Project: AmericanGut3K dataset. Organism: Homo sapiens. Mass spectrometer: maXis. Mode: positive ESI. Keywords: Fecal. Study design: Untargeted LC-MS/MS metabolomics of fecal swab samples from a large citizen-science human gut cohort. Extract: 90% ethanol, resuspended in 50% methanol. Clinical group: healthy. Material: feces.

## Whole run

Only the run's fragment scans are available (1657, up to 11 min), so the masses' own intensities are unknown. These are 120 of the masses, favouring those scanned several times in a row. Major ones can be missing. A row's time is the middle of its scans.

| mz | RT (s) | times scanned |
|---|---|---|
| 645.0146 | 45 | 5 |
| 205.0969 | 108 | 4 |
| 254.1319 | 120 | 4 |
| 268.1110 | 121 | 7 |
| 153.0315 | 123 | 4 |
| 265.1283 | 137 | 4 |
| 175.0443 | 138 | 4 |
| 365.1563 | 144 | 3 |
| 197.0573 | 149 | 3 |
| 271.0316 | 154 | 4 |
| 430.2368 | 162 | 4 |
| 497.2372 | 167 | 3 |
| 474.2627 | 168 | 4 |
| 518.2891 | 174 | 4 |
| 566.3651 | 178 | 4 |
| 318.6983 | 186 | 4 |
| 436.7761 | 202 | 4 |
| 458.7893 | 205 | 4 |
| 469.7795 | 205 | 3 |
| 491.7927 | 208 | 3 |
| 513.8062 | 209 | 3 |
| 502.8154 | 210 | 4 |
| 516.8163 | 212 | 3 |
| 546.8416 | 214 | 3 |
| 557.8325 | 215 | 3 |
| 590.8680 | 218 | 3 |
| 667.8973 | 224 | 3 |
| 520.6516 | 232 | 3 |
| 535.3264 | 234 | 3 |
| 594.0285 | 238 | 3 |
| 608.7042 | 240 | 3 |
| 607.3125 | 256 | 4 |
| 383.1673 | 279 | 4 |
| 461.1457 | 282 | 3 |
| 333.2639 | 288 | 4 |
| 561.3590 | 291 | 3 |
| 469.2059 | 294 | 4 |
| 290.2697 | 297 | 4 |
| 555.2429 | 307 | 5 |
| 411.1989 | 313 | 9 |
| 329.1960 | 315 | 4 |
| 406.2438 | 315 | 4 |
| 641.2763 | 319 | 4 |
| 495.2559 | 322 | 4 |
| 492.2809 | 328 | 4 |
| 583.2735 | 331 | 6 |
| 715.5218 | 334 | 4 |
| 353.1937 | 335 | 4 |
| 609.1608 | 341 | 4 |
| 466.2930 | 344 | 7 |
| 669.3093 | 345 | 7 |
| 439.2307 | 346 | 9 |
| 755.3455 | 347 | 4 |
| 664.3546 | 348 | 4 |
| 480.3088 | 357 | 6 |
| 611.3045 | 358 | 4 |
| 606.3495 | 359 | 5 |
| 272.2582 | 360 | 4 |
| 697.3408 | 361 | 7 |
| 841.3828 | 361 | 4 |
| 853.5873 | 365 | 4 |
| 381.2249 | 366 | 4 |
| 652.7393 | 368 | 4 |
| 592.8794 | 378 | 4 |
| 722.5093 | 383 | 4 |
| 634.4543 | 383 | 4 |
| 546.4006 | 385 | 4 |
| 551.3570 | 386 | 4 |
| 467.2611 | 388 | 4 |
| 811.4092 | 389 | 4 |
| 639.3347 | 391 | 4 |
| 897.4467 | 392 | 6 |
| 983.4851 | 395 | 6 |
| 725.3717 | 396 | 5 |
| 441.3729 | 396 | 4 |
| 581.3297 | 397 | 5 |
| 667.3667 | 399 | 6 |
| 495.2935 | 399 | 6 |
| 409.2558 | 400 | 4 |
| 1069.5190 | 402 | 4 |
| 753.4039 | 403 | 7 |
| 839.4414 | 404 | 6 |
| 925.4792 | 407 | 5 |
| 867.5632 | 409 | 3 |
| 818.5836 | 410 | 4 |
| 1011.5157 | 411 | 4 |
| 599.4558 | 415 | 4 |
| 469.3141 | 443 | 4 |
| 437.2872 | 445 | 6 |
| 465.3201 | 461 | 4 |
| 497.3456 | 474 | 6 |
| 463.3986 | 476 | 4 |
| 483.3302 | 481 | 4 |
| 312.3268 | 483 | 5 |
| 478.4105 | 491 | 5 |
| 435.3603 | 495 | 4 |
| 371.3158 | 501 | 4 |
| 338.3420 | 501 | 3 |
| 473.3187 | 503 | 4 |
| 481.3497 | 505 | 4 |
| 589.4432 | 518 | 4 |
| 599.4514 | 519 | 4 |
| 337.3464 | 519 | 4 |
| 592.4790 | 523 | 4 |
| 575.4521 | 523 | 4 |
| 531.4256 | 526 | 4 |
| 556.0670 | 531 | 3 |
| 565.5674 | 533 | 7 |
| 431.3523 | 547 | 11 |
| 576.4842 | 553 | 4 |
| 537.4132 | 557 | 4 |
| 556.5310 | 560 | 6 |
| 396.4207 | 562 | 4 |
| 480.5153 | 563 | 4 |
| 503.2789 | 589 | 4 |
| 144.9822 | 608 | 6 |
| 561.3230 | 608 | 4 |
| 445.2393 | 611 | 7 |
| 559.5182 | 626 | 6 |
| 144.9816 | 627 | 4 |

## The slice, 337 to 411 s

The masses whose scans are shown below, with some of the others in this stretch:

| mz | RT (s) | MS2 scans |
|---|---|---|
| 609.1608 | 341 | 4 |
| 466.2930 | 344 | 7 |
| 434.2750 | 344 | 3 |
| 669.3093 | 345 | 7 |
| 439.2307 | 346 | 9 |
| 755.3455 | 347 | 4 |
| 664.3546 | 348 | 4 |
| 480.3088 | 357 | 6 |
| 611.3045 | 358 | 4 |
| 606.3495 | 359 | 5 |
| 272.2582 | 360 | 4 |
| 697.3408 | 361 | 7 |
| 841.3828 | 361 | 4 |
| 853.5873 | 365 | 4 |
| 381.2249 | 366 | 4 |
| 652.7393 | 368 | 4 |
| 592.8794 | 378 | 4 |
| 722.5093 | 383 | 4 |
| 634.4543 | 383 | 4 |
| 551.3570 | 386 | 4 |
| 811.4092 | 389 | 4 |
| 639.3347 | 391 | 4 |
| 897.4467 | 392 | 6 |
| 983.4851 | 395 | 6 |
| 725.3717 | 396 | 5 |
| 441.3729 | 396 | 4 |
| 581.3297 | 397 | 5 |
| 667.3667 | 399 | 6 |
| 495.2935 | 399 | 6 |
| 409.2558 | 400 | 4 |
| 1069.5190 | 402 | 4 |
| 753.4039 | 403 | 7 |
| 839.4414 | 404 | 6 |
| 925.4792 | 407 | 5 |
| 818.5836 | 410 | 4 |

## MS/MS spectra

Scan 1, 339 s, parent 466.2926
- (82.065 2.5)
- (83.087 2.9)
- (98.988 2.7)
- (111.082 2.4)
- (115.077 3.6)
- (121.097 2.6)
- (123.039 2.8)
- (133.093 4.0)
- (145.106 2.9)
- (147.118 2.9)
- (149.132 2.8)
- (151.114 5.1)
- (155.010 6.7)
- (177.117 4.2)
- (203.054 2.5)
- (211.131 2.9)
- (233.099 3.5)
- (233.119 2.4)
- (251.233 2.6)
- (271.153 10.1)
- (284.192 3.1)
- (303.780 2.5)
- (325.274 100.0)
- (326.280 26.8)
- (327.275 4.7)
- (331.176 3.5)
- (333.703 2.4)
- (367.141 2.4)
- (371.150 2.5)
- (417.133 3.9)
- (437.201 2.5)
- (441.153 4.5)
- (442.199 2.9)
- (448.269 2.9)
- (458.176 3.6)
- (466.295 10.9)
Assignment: lysophosphatidylethanolamine; LPE 17:1; C22H44NO7P; [M+H]+.
Peaks: 466.295 = precursor; 325.274 = C20H37O3+; 155.010 = C3H8O5P+

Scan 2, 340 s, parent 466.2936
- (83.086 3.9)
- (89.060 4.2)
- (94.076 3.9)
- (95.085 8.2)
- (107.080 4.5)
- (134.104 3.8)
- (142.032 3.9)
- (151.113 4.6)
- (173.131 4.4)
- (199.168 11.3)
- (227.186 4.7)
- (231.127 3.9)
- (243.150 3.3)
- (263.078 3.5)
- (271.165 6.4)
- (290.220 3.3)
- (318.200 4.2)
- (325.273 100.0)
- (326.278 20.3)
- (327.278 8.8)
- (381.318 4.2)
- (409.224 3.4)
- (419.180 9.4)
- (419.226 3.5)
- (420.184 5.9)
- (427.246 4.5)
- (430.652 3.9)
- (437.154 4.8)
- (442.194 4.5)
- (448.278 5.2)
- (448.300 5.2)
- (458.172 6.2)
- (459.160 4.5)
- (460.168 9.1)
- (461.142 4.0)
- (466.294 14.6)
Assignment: Fragments are those of a lysophosphatidylethanolamine. Mass fits LPE 17:1, C22H44NO7P, as [M+H]+.
Peaks: 466.294 = precursor; 325.273 = C20H37O3+; 271.165 = C11H28O5P+; 199.168 = C12H23O2+; 95.085 = C7H11+; 89.060 = C4H9O2+

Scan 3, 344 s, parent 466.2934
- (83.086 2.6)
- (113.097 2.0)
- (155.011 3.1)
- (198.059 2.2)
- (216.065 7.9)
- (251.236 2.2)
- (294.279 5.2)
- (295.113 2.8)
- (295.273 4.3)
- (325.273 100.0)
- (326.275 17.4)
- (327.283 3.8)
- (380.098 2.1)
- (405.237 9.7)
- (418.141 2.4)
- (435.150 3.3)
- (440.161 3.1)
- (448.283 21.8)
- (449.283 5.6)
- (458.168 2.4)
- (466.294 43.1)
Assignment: LPE 17:1, C22H44NO7P, [M+H]+; lysophosphatidylethanolamine by its class-specific fragments.
Peaks: 466.294 = precursor; 448.283 = C22H43NO6P+; 405.237 = C20H38O6P+; 325.273 = C20H37O3+; 294.279 = C19H36NO+

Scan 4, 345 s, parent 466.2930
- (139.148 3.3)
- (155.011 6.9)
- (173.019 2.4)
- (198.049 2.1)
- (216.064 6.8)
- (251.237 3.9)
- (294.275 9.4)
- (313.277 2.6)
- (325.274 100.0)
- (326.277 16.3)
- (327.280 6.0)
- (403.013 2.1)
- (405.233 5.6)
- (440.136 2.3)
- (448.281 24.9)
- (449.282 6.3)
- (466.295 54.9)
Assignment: [M+H]+ of LPE 17:1, C22H44NO7P (rule-based lipid annotation).
Peaks: 466.295 = precursor; 448.281 = C22H43NO6P+; 325.274 = C20H37O3+; 216.064 = C5H15NO6P+; 155.011 = C3H8O5P+

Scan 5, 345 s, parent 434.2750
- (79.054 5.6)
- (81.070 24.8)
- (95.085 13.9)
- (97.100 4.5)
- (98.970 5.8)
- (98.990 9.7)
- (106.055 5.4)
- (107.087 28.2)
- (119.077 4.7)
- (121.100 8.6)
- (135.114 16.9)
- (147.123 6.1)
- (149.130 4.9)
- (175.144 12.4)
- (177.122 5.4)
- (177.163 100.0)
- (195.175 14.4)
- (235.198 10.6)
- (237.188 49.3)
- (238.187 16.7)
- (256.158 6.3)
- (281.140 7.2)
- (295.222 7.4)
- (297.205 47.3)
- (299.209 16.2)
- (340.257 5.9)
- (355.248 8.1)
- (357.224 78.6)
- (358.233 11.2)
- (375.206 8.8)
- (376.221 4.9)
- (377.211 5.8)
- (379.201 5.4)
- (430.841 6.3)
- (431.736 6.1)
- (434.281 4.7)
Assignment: Ion C21H40NO8+, likely [M+NH4]+ of C21H36O8; structure open. Class: Carboxylic acids and derivatives.
Candidates for C21H36O8 [M+NH4]+, with the chance of each: [7-acetyloxy-4,4-bis(3-acetyloxypropyl)heptyl] acetate, CC(=O)OCCCC(CCCOC(C)=O)(CCCOC(C)=O)CCCOC(C)=O, p=0.07; [(2S,3S,4R)-2,3,4-triacetyloxytridecyl] acetate, CCCCCCCCCC(OC(C)=O)C(OC(C)=O)C(COC(C)=O)OC(C)=O, p=0.05; other, p=0.88
Peaks: 357.224 = C19H33O6+; 355.248 = C20H35O5+; 297.205 = C17H29O4+; 195.175 = C13H23O+; 177.163 = C13H21+; 121.100 = C9H13+; 95.085 = C7H11+; 81.070 = C6H9+; 79.054 = C6H7+

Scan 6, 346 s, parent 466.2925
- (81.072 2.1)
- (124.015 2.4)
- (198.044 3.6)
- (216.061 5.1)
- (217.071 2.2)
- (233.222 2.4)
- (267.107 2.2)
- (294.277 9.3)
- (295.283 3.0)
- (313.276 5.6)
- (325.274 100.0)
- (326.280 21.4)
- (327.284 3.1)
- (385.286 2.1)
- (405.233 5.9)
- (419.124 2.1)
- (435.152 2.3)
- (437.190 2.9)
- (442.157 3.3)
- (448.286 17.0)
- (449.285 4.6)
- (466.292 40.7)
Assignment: [M+H]+ of LPE 17:1, C22H44NO7P (rule-based lipid annotation).
Peaks: 466.292 = precursor; 325.274 = C20H37O3+; 294.277 = C19H36NO+

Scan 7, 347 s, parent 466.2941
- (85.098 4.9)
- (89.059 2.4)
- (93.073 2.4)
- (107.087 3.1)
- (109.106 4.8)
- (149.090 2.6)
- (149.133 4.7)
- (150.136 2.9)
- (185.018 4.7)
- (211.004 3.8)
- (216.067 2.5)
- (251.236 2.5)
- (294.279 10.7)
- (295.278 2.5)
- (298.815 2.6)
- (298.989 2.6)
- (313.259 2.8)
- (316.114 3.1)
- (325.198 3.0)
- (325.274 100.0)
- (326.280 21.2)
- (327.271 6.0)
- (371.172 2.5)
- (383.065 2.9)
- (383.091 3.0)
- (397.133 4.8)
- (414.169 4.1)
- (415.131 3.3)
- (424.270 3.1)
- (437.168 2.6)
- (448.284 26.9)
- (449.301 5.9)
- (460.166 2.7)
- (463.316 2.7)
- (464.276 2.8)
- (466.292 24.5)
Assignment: lysophosphatidylethanolamine; LPE 17:1; C22H44NO7P; [M+H]+. Double-bond position and branching are not determined.
Peaks: 466.292 = precursor; 325.274 = C20H37O3+; 294.279 = C19H36NO+; 149.133 = C11H17+

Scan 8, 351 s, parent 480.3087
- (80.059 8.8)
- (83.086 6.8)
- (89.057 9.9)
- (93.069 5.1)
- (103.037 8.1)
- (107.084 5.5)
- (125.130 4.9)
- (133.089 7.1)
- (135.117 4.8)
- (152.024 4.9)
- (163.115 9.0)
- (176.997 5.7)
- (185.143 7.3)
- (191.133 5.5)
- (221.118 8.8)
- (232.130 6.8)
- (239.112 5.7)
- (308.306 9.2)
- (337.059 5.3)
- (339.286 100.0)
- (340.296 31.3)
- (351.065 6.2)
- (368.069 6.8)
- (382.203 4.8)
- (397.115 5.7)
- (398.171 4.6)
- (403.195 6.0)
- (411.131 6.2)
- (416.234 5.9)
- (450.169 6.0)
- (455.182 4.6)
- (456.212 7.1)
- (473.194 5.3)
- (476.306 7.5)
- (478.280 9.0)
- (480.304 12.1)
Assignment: LPE 18:1, C23H46NO7P, [M+H]+; lysophosphatidylethanolamine by its class-specific fragments.
Peaks: 480.304 = precursor; 221.118 = C13H17O3+; 135.117 = C10H15+; 107.084 = C8H11+; 93.069 = C7H9+; 83.086 = C6H11+

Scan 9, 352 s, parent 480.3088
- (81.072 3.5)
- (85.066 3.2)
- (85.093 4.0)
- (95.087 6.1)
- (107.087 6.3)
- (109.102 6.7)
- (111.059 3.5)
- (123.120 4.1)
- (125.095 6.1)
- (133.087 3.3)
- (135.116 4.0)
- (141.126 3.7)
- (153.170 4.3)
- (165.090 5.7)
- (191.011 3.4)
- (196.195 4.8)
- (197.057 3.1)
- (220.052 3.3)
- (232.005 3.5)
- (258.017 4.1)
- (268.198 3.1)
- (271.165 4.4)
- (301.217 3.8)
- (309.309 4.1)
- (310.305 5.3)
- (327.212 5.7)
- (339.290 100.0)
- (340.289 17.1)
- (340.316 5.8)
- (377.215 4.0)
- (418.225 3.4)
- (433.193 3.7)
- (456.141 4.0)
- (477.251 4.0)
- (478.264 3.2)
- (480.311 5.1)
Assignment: lysophosphatidylethanolamine; LPE 18:1; C23H46NO7P; [M+H]+.
Peaks: 480.311 = precursor; 339.290 = C21H39O3+; 271.165 = C11H28O5P+; 165.090 = C10H13O2+; 135.116 = C10H15+; 125.095 = C8H13O+; 109.102 = C8H13+

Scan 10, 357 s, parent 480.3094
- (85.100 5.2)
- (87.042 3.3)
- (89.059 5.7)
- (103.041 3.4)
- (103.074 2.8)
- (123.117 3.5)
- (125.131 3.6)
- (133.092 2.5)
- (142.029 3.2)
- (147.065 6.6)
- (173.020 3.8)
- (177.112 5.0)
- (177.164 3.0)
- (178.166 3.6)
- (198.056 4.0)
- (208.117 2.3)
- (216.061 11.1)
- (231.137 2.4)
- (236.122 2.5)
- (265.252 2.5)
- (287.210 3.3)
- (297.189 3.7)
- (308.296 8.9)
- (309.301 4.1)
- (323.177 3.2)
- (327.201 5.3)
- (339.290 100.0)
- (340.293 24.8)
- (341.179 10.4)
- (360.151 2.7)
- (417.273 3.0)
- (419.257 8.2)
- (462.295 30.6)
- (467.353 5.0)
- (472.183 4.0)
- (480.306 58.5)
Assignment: LPE 18:1, C23H46NO7P, [M+H]+; lysophosphatidylethanolamine by its class-specific fragments. Double-bond position and branching are not determined.
Peaks: 480.306 = precursor; 462.295 = C23H45NO6P+; 419.257 = C21H40O6P+; 339.290 = C21H39O3+; 147.065 = C6H11O4+; 89.059 = C4H9O2+

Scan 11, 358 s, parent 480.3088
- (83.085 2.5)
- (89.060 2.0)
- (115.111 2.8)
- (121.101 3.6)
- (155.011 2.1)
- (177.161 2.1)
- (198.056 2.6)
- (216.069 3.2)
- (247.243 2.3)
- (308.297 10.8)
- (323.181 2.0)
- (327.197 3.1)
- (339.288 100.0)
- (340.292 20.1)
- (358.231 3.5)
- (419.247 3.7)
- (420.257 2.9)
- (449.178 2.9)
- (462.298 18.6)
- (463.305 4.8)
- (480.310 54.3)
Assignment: Fragments are those of a lysophosphatidylethanolamine. Mass fits LPE 18:1, C23H46NO7P, as [M+H]+.
Peaks: 480.310 = precursor; 462.298 = C23H45NO6P+; 339.288 = C21H39O3+

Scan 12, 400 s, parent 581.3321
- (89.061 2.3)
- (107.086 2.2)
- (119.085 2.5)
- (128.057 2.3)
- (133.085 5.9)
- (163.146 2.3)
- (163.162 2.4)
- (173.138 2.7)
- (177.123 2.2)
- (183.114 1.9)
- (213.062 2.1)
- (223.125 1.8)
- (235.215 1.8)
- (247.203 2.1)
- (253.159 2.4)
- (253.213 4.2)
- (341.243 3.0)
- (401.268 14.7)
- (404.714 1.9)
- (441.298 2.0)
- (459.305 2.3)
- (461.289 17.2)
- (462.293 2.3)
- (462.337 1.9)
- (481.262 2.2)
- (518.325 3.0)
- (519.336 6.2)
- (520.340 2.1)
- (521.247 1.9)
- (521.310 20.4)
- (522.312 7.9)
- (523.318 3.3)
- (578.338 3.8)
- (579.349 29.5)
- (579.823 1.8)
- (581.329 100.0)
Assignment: Tentative composition C29H50NaO10+.

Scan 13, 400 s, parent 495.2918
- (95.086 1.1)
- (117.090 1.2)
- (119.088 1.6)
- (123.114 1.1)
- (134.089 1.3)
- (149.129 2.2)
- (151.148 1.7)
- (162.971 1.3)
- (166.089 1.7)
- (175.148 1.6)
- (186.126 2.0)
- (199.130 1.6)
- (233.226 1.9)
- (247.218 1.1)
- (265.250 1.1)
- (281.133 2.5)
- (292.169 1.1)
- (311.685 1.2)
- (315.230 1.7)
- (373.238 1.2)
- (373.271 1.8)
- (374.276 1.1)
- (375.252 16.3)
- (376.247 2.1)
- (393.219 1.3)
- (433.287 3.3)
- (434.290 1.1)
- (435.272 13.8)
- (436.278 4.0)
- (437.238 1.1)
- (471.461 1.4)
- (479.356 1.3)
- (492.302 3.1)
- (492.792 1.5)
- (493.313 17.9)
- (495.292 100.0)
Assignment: Ion C25H44NaO8+, likely [M+Na]+ of C25H44O8; structure open. Class: Carboxylic acids and derivatives.
Peaks: 495.292 = precursor; 373.238 = C23H33O4+; 315.230 = C19H32NaO2+; 265.250 = C16H34NaO+; 233.226 = C17H29+; 199.130 = C9H20NaO3+; 175.148 = C13H19+; 151.148 = C11H19+; 117.090 = C6H13O2+; 95.086 = C7H11+

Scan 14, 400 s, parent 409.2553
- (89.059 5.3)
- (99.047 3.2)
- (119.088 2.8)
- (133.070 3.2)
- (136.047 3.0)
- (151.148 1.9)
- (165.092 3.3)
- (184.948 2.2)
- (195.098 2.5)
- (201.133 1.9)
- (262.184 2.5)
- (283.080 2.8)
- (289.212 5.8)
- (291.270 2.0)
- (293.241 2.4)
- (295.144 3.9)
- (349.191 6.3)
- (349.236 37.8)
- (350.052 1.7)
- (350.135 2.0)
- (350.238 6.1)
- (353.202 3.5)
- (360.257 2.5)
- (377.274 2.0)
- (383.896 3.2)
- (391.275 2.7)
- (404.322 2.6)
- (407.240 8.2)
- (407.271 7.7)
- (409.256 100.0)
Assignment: Tentative composition C21H38NaO6+.
Peaks: 409.256 = precursor; 289.212 = C17H30NaO2+; 195.098 = C9H16NaO3+; 165.092 = C10H13O2+; 151.148 = C11H19+

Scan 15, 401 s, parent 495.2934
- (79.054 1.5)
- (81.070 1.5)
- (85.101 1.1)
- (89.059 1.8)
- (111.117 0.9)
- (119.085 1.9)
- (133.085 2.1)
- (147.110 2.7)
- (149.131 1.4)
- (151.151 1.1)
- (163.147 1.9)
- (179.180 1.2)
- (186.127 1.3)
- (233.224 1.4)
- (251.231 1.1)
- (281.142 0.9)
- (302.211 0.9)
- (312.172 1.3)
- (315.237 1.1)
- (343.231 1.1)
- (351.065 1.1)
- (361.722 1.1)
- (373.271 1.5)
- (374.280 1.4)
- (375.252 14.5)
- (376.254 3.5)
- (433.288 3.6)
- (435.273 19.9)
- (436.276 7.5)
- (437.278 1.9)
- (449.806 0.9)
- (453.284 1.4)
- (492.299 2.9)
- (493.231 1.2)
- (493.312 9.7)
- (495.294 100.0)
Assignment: Tentative composition C25H44NaO8+. A better scan would help confirm this.
Peaks: 495.294 = precursor; 179.180 = C13H23+; 163.147 = C12H19+; 119.085 = C9H11+; 111.117 = C8H15+; 89.059 = C4H9O2+; 85.101 = C6H13+; 81.070 = C6H9+; 79.054 = C6H7+

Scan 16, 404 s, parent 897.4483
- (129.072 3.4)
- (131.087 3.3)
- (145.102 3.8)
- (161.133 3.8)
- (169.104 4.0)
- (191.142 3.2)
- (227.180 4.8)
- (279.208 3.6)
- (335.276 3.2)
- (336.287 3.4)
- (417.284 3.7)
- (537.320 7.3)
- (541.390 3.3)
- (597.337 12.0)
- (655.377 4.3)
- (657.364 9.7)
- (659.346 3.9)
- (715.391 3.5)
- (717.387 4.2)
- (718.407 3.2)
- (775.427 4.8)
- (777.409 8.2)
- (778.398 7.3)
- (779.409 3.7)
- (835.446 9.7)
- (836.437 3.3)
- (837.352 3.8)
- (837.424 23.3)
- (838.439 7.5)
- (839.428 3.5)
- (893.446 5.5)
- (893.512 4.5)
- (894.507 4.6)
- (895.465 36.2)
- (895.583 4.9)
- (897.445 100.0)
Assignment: Tentative composition C43H70NaO18+. A better scan would help confirm this.
Peaks: 897.445 = precursor; 837.424 = C41H66NaO16+; 835.446 = C42H68NaO15+; 779.409 = C37H63O17+; 715.391 = C36H59O14+; 655.377 = C36H56NaO9+; 597.337 = C33H50NaO8+; 541.390 = C34H53O5+; 227.180 = C17H23+; 191.142 = C13H19O+; 161.133 = C12H17+

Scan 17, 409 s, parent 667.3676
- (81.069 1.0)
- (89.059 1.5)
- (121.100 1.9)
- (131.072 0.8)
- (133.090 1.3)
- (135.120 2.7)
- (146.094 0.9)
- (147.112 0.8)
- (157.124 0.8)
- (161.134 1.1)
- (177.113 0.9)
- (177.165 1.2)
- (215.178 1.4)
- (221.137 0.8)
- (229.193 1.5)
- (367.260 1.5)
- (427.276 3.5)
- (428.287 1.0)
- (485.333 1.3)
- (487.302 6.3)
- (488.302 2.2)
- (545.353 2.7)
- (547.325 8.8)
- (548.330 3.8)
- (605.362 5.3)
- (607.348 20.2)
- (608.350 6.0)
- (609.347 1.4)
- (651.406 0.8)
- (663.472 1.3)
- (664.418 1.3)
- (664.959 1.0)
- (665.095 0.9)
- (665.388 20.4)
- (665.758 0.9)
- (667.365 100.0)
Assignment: Precursor loses C2H4O2 to 607.348, C6H12O6 to 487.302. By mass alone: 121.100 C9H13+, 89.059 C4H9O2+.

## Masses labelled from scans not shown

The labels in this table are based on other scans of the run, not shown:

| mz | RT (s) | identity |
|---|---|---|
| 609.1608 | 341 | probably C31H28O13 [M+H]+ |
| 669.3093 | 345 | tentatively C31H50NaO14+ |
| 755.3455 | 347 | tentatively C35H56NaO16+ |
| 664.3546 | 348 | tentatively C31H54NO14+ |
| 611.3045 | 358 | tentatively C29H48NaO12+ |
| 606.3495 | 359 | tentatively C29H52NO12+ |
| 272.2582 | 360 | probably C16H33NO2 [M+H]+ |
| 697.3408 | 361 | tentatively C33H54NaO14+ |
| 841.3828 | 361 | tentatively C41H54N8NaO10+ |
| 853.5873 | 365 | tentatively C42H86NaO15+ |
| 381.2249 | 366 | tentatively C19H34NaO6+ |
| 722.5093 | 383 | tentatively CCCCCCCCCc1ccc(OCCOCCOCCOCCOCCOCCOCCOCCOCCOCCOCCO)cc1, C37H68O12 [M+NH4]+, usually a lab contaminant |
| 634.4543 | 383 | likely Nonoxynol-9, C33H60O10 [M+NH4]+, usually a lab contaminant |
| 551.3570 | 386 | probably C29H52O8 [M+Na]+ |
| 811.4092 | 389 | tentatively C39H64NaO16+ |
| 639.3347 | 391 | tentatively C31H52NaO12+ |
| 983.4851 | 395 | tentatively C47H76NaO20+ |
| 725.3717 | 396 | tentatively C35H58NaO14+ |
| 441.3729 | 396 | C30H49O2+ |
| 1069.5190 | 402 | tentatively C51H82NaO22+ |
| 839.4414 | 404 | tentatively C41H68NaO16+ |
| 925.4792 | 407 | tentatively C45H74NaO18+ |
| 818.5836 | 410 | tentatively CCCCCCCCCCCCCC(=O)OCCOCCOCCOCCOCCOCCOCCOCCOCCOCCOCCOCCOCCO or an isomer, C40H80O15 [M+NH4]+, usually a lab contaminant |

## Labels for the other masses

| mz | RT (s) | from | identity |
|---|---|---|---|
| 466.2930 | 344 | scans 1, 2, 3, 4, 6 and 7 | LPE 17:1, C22H44NO7P [M+H]+ |
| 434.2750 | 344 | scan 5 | probably C21H36O8 [M+NH4]+ |
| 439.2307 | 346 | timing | probably [M+Na]+ of the molecule that gives 434.2750 (C21H36O8) |
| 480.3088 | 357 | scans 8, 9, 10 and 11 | LPE 18:1, C23H46NO7P [M+H]+ |
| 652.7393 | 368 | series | likely a PEG-type polymer or detergent, one of a series 44.026 Da apart in neutral mass |
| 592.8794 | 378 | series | likely a PEG-type polymer or detergent, one of a series 44.026 Da apart in neutral mass |
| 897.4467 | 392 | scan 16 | tentatively C43H70NaO18+ |
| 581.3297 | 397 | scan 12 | tentatively C29H50NaO10+ |
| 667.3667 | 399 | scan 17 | no label |
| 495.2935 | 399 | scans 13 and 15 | probably C25H44O8 [M+Na]+ |
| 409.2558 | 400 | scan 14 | tentatively C21H38NaO6+ |
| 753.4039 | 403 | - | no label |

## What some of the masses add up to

- At 344 s, 2 masses probably come from one molecule, C21H36O8: 434.2750 [M+NH4]+ and 439.2307 [M+Na]+.